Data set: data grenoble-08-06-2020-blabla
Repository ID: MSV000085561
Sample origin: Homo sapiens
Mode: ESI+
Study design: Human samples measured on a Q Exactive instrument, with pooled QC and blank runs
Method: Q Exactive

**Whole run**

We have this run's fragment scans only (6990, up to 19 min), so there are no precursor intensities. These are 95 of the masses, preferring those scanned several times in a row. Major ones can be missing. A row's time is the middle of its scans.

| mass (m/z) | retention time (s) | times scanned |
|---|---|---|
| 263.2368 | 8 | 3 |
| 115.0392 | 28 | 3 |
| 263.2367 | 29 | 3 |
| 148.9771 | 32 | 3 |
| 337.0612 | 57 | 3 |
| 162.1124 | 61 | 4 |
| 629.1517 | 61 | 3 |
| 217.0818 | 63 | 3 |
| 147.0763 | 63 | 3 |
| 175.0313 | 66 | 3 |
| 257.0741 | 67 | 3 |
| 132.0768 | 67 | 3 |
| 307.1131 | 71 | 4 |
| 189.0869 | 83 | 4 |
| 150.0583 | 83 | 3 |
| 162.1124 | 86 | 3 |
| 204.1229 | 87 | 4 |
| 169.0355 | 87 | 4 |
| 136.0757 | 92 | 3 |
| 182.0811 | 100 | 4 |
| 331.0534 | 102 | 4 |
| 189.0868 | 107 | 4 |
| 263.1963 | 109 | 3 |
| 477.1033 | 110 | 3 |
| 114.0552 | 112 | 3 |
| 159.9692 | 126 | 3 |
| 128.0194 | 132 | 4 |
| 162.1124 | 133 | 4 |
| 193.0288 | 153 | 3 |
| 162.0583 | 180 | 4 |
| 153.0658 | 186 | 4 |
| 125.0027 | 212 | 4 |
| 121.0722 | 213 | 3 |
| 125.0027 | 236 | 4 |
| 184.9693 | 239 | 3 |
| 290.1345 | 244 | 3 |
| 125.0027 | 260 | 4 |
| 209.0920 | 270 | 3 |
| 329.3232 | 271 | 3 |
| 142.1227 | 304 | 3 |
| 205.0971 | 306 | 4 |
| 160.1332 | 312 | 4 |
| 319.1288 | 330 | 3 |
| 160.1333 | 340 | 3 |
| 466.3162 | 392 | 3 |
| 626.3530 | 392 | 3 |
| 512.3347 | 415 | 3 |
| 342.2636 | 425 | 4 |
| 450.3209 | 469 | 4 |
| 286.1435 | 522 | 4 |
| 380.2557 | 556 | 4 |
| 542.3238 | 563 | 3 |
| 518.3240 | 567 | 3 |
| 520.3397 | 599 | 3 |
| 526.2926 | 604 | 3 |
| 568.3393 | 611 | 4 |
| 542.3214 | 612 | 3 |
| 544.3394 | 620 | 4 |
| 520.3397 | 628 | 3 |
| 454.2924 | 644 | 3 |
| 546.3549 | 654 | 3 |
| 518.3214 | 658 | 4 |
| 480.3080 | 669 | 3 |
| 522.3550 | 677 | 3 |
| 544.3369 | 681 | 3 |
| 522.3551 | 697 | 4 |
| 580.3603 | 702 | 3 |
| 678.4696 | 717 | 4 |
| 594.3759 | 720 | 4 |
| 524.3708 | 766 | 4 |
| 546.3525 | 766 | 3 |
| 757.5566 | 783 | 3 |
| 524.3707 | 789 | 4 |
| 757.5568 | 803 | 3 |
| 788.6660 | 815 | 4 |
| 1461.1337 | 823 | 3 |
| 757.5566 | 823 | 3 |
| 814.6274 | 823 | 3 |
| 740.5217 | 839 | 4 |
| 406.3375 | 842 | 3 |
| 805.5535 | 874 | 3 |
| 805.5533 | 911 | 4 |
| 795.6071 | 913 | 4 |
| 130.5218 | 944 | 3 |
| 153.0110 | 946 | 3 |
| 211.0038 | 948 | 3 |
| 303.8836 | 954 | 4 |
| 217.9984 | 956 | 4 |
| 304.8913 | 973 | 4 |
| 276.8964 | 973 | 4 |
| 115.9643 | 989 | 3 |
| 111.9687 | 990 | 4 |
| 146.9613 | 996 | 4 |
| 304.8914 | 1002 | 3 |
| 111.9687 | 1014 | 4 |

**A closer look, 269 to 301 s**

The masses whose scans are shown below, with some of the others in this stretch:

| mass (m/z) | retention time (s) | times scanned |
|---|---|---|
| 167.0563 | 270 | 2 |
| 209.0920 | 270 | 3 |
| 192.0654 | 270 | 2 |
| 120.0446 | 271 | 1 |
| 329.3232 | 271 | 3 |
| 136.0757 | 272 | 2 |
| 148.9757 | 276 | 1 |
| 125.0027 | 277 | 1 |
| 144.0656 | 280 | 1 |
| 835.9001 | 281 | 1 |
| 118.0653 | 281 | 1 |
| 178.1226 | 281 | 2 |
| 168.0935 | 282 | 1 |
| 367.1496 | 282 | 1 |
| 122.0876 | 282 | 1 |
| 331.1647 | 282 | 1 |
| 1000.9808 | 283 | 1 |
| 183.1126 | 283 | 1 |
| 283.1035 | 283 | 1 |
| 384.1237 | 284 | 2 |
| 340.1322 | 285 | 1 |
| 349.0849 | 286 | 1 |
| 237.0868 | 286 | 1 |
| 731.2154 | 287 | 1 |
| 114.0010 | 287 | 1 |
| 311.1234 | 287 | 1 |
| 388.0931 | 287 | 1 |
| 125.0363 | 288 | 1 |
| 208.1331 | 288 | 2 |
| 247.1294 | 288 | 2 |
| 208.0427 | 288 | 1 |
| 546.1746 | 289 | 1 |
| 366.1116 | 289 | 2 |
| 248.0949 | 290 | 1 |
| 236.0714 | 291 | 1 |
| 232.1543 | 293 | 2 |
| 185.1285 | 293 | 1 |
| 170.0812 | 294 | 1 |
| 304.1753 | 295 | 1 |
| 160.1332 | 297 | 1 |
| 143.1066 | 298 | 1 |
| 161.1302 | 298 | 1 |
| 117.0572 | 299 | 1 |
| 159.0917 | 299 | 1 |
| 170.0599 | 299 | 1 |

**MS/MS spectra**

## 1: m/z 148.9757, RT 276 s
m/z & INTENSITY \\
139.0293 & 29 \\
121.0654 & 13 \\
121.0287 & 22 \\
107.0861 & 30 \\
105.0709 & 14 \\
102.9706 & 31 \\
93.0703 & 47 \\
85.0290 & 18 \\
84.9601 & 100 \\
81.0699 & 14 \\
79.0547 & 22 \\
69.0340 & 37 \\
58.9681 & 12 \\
Losses from the precursor: CH2O2 to 102.9706, CH2O2 + H2O to 84.9601. No formula scored well. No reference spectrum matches.

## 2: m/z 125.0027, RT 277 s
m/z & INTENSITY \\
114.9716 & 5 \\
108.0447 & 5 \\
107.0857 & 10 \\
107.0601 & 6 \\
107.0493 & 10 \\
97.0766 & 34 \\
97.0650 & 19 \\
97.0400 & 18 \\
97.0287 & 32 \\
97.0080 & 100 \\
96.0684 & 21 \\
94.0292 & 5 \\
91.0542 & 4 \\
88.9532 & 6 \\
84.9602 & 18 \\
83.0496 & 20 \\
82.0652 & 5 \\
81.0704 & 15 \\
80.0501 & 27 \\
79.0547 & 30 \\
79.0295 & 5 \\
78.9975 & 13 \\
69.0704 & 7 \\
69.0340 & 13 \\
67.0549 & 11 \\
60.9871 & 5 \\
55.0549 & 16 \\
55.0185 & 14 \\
Losses from the precursor: CO to 97.0080, CH2O2 to 78.9975. Small ions: 79.0295 C4H3N2+. No formula scored well. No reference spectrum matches.

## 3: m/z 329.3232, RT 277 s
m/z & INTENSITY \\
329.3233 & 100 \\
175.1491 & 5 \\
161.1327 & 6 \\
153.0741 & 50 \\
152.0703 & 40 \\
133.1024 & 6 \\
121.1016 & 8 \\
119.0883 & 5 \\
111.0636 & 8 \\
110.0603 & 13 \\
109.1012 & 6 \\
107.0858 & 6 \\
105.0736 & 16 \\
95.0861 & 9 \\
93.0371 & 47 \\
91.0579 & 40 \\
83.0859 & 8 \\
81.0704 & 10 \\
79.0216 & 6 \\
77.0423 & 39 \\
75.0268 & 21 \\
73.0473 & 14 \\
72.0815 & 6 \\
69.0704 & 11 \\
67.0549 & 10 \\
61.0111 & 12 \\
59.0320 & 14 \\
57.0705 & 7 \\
Small ions: 121.1016 C9H13+, 110.0603 C6H8NO+, 109.1012 C8H13+, 107.0858 C8H11+, 95.0861 C7H11+, 83.0859 C6H11+, 81.0704 C6H9+, 72.0815 C4H10N+, 69.0704 C5H9+, 67.0549 C5H7+, 57.0705 C4H9+. No formula scored well. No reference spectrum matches.

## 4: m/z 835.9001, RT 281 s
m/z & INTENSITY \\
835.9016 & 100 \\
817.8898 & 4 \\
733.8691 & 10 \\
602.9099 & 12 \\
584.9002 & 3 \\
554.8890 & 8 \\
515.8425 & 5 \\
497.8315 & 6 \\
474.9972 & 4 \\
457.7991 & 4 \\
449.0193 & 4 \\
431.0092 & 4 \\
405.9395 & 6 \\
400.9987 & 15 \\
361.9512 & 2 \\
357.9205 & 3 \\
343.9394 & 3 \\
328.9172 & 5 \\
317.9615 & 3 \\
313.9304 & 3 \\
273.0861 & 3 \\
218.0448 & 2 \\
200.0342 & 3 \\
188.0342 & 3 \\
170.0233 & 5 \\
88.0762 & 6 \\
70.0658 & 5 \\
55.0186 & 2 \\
Small ions: 88.0762 C4H10NO+, 70.0658 C4H8N+. No formula scored well. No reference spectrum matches.

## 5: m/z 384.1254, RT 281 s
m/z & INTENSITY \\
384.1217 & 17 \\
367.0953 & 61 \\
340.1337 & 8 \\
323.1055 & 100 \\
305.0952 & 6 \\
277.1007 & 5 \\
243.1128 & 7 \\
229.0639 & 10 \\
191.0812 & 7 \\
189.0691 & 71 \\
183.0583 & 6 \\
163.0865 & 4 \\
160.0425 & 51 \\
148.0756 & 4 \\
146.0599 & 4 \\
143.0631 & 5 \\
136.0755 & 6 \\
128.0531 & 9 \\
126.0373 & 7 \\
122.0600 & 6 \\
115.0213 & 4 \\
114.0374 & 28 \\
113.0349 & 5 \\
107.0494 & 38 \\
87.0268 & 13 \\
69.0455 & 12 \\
Small ions: 122.0600 C7H8NO+, 107.0494 C7H7O+. No formula scored well. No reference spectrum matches.

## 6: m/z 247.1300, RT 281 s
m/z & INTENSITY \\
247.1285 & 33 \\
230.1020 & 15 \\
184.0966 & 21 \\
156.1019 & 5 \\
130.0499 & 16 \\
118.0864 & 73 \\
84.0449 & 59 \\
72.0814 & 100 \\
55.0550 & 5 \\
Small ions: 130.0499 C5H8NO3+, 118.0864 C5H12NO2+, 84.0449 C4H6NO+, 72.0814 C4H10N+. No formula scored well. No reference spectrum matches.

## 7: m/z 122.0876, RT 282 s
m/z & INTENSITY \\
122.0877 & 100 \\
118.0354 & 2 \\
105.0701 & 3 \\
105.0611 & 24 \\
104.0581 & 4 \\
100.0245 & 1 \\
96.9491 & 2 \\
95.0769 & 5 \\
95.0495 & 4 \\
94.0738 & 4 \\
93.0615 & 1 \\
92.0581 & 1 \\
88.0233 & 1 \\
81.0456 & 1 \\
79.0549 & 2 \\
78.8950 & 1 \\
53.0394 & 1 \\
Losses from the precursor: NH3 to 105.0611, HCN to 95.0769. No formula scored well. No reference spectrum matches.

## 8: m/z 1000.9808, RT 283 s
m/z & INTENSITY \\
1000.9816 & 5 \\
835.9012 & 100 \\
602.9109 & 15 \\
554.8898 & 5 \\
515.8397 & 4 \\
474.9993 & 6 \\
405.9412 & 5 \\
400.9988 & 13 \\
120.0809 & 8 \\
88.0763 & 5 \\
Small ions: 120.0809 C8H10N+, 88.0763 C4H10NO+. No formula scored well. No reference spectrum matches.

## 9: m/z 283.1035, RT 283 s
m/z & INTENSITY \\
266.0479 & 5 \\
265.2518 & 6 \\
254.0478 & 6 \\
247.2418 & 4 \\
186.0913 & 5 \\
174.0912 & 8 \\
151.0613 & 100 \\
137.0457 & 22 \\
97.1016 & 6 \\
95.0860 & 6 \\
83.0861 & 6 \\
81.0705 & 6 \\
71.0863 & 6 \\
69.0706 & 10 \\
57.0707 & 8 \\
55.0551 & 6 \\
Losses from the precursor: C5H8O4 to 151.0613, C6H10O4 to 137.0457. Small ions: 137.0457 C5H5N4O+, 83.0861 C6H11+, 81.0705 C6H9+, 71.0863 C5H11+, 69.0706 C5H9+. No formula scored well. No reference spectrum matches.

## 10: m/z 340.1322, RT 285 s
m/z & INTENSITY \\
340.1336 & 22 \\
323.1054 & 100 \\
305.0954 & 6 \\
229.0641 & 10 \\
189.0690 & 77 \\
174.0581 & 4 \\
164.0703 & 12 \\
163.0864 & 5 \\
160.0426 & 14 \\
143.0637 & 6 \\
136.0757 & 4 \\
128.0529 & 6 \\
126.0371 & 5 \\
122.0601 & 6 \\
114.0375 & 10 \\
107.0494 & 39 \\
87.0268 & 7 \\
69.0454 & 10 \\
Composition C15H22N3O4S+; not identified further. Confidence 0.93. Class: Carboxylic acids and derivatives.
Annotated peaks:
- 69.0454 = C3H5N2+
- 87.0268 = C4H7S+
- 107.0494 = C7H7O+
- 114.0375 = C5H8NS+
- 122.0601 = C7H8NO+
- 126.0371 = C6H8NS+
- 128.0529 = C6H10NS+
- 136.0757 = C8H10NO+
- 143.0637 = C6H11N2S+
- 160.0426 = C6H10NO2S+
- 163.0864 = C9H11N2O+
- 164.0703 = C9H10NO2+
- 174.0581 = C7H12NO2S+
- 189.0690 = C7H13N2O2S+
- 229.0641 = C9H13N2O3S+
- 305.0954 = C15H17N2O3S+
- 340.1336 = C15H22N3O4S+ (precursor)

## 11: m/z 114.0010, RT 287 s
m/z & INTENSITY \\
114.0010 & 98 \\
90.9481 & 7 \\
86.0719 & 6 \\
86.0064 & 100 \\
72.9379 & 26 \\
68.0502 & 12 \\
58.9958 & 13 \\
Losses from the precursor: CO to 86.0064. Formula candidates: C4H4NOS+, score 0.44. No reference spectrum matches.

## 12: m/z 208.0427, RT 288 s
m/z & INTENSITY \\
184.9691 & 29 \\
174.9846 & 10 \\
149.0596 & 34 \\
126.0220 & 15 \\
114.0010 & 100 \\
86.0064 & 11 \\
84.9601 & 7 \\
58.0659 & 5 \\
C10H10NO2S+; most likely C10H9NO2S as [M+H]+. No structure assigned. This scan alone may not settle the call. Confidence 0.79.
Annotated peaks:
- 86.0064 = C3H4NS+
- 114.0010 = C4H4NOS+
- 149.0596 = C9H9O2+
Chance of each structure for C10H9NO2S [M+H]+:
- N-(3-hydroxy-1-benzothiophen-5-yl)acetamide, CC(=O)Nc1ccc2scc(O)c2c1 (0.16)
- other (0.84)

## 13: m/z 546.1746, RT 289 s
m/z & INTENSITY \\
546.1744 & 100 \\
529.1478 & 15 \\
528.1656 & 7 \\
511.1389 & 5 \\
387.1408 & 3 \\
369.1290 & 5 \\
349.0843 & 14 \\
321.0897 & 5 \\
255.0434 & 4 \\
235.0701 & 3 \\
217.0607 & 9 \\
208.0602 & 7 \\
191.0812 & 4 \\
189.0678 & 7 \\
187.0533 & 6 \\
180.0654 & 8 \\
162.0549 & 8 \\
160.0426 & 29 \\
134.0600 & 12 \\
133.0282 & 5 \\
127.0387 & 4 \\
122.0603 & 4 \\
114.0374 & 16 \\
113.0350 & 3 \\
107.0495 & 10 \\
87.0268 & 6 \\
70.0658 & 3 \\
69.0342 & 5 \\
C22H32N3O11S+; most likely C22H31N3O11S as [M+H]+. No structure assigned. Confidence 0.89.
Annotated peaks:
- 69.0342 = C4H5O+
- 70.0658 = C4H8N+
- 87.0268 = C4H7S+
- 107.0495 = C7H7O+
- 113.0350 = C4H5N2O2+
- 114.0374 = C5H8NS+
- 122.0603 = C7H8NO+
- 127.0387 = C6H7O3+
- 133.0282 = C8H5O2+
- 134.0600 = C8H8NO+
- 160.0426 = C6H10NO2S+
- 162.0549 = C9H8NO2+
- 180.0654 = C9H10NO3+
- 187.0533 = C7H11N2O2S+
- 191.0812 = C10H11N2O2+
- 208.0602 = C10H10NO4+
- 217.0607 = C11H9N2O3+
- 321.0897 = C12H19NO7S+•
- 349.0843 = C13H19NO8S+•
- 369.1290 = C20H21N2O3S+
- 387.1408 = C16H23N2O9+
- 511.1389 = C22H27N2O10S+
- 528.1656 = C22H30N3O10S+
- 546.1744 = C22H32N3O11S+ (precursor)

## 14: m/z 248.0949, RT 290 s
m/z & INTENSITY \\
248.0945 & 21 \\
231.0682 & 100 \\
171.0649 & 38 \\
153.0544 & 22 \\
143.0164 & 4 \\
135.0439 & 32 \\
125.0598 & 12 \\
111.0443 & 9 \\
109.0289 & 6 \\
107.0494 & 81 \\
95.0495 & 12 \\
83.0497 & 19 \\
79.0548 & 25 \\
Composition C10H18NO4S+; not identified further. Confidence 0.99.
Annotated peaks:
- 79.0548 = C6H7+
- 83.0497 = C5H7O+
- 95.0495 = C6H7O+
- 107.0494 = C7H7O+
- 109.0289 = C6H5O2+
- 111.0443 = C6H7O2+
- 125.0598 = C7H9O2+
- 135.0439 = C8H7O2+
- 143.0164 = C6H7O2S+
- 153.0544 = C8H9O3+
- 171.0649 = C8H11O4+
- 248.0945 = C10H18NO4S+ (precursor)

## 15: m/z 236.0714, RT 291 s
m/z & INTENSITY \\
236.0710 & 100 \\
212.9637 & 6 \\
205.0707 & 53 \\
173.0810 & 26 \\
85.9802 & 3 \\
Composition C10H15NNaO2S+; not identified further. This ion alone may not settle the call.

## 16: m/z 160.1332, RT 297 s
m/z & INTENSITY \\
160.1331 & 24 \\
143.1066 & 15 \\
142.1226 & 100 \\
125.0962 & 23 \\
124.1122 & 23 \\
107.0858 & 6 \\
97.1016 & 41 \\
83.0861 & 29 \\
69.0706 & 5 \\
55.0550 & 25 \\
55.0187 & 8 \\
Neutral formula C8H17NO2 ([M+H]+); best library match Pregabalin, SMILES CC(C)CC(CN)CC(=O)O. Belongs to Carboxylic acids and derivatives.
Annotated peaks:
- 55.0187 = C3H3O+
- 55.0550 = C4H7+
- 69.0706 = C5H9+
- 83.0861 = C6H11+
- 97.1016 = C7H13+
- 107.0858 = C8H11+
- 124.1122 = C8H14N+
- 125.0962 = C8H13O+
- 142.1226 = C8H16NO+
- 143.1066 = C8H15O2+
- 160.1331 = C8H18NO2+ (precursor)

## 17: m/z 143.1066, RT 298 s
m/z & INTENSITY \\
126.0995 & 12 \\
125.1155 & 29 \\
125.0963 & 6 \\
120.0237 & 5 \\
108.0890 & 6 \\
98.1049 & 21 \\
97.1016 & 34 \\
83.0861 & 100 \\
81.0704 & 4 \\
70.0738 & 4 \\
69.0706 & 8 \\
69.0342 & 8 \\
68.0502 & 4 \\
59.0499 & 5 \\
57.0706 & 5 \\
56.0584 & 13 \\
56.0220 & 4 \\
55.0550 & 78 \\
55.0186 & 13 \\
Elutes with scan 16, and the two masses fit one molecule, C8H17NO2, as [M+H]+ there and [M+H-NH3]+ here. That would make the ion C8H15O2+.
Annotated peaks:
- 55.0186 = C3H3O+
- 55.0550 = C4H7+
- 57.0706 = C4H9+
- 59.0499 = C3H7O+
- 69.0342 = C4H5O+
- 69.0706 = C5H9+
- 81.0704 = C6H9+
- 83.0861 = C6H11+
- 97.1016 = C7H13+
- 125.0963 = C8H13O+
Chance of each structure for C8H14O2 [M+H]+:
- gamma-Octanolactone, CCCCC1CCC(=O)O1 (0.07)
- CCCC1CCCC(=O)O1 (0.06)
- 6-ethyl-4-methyloxan-2-one, CCC1CC(C)CC(=O)O1 (0.04)
- 5-butan-2-yloxolan-2-one, CCC(C)C1CCC(=O)O1 (0.03)
- other (0.80)

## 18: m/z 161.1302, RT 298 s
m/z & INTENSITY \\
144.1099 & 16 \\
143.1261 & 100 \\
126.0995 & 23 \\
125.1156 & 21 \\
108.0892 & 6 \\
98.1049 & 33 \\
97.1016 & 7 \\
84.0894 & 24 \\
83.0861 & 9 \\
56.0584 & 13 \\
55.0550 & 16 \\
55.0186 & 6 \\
Small ions: 97.1016 C7H13+, 83.0861 C6H11+. No formula scored well. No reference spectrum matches.

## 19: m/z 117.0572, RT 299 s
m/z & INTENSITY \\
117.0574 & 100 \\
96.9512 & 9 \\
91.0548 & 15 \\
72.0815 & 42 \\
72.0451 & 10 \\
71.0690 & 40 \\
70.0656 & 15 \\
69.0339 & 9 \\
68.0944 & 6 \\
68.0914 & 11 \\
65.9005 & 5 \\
No formula scored well. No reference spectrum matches.

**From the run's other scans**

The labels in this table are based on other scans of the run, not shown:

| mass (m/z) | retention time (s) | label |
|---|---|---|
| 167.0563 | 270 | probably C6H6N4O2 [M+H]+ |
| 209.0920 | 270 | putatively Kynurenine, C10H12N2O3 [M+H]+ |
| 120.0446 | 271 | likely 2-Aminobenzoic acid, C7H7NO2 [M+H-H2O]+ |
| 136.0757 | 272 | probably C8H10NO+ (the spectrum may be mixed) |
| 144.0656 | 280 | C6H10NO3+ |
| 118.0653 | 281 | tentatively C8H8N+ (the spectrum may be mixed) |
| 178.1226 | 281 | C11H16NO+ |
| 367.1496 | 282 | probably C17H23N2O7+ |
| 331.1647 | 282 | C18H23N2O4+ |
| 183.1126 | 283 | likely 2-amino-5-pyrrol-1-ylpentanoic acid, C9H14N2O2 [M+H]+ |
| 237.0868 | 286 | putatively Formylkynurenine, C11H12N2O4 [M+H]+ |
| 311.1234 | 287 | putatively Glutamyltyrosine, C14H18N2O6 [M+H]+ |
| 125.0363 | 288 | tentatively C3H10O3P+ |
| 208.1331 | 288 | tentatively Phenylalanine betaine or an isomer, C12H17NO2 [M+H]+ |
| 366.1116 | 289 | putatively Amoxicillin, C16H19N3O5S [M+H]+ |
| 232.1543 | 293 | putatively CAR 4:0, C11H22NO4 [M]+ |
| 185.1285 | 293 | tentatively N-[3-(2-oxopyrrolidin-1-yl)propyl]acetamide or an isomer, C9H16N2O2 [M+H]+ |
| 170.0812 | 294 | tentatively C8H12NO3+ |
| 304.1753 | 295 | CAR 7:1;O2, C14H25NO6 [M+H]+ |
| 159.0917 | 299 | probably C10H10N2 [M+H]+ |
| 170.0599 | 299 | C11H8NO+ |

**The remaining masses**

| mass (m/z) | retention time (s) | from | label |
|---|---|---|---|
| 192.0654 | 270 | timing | probably [M+H-NH3]+ of the molecule that gives 209.0920 (putatively Kynurenine) |
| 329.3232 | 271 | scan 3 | unknown |
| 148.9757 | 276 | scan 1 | unknown |
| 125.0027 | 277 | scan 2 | unknown |
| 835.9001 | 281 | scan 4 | unknown |
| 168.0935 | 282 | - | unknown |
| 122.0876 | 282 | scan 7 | unknown |
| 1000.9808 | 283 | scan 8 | unknown |
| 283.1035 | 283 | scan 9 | unknown |
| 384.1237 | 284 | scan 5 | unknown |
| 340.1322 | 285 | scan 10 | C15H22N3O4S+ |
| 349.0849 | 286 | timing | probably [M+H-NH3]+ of the molecule that gives 366.1116 (putatively Amoxicillin) |
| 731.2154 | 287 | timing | probably [2M+H]+ of the molecule that gives 366.1116 (putatively Amoxicillin) |
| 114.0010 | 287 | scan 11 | unknown |
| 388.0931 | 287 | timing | probably [M+Na]+ of the molecule that gives 366.1116 (putatively Amoxicillin) |
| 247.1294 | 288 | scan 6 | unknown |
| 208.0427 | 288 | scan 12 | probably C10H9NO2S [M+H]+ |
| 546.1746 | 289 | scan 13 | probably C22H31N3O11S [M+H]+ |
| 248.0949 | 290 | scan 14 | C10H18NO4S+ |
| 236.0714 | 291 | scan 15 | probably C10H15NNaO2S+ |
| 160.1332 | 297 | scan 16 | putatively Pregabalin, C8H17NO2 [M+H]+ |
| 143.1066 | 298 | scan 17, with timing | probably [M+H-NH3]+ of the molecule that gives 160.1332 (putatively Pregabalin) |
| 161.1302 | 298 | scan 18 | unknown |
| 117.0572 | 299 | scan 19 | unknown |

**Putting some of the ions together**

- At 270 s, 2 masses probably come from one molecule, putatively Kynurenine (C10H12N2O3): 209.0920 [M+H]+ and 192.0654 [M+H-NH3]+.
- At 289 s, 4 masses probably come from one molecule, putatively Amoxicillin (C16H19N3O5S): 366.1116 [M+H]+, 388.0931 [M+Na]+, 731.2154 [2M+H]+ and 349.0849 [M+H-NH3]+.
- At 297 s, 2 masses probably come from one molecule, putatively Pregabalin (C8H17NO2): 160.1332 [M+H]+ and 143.1066 [M+H-NH3]+.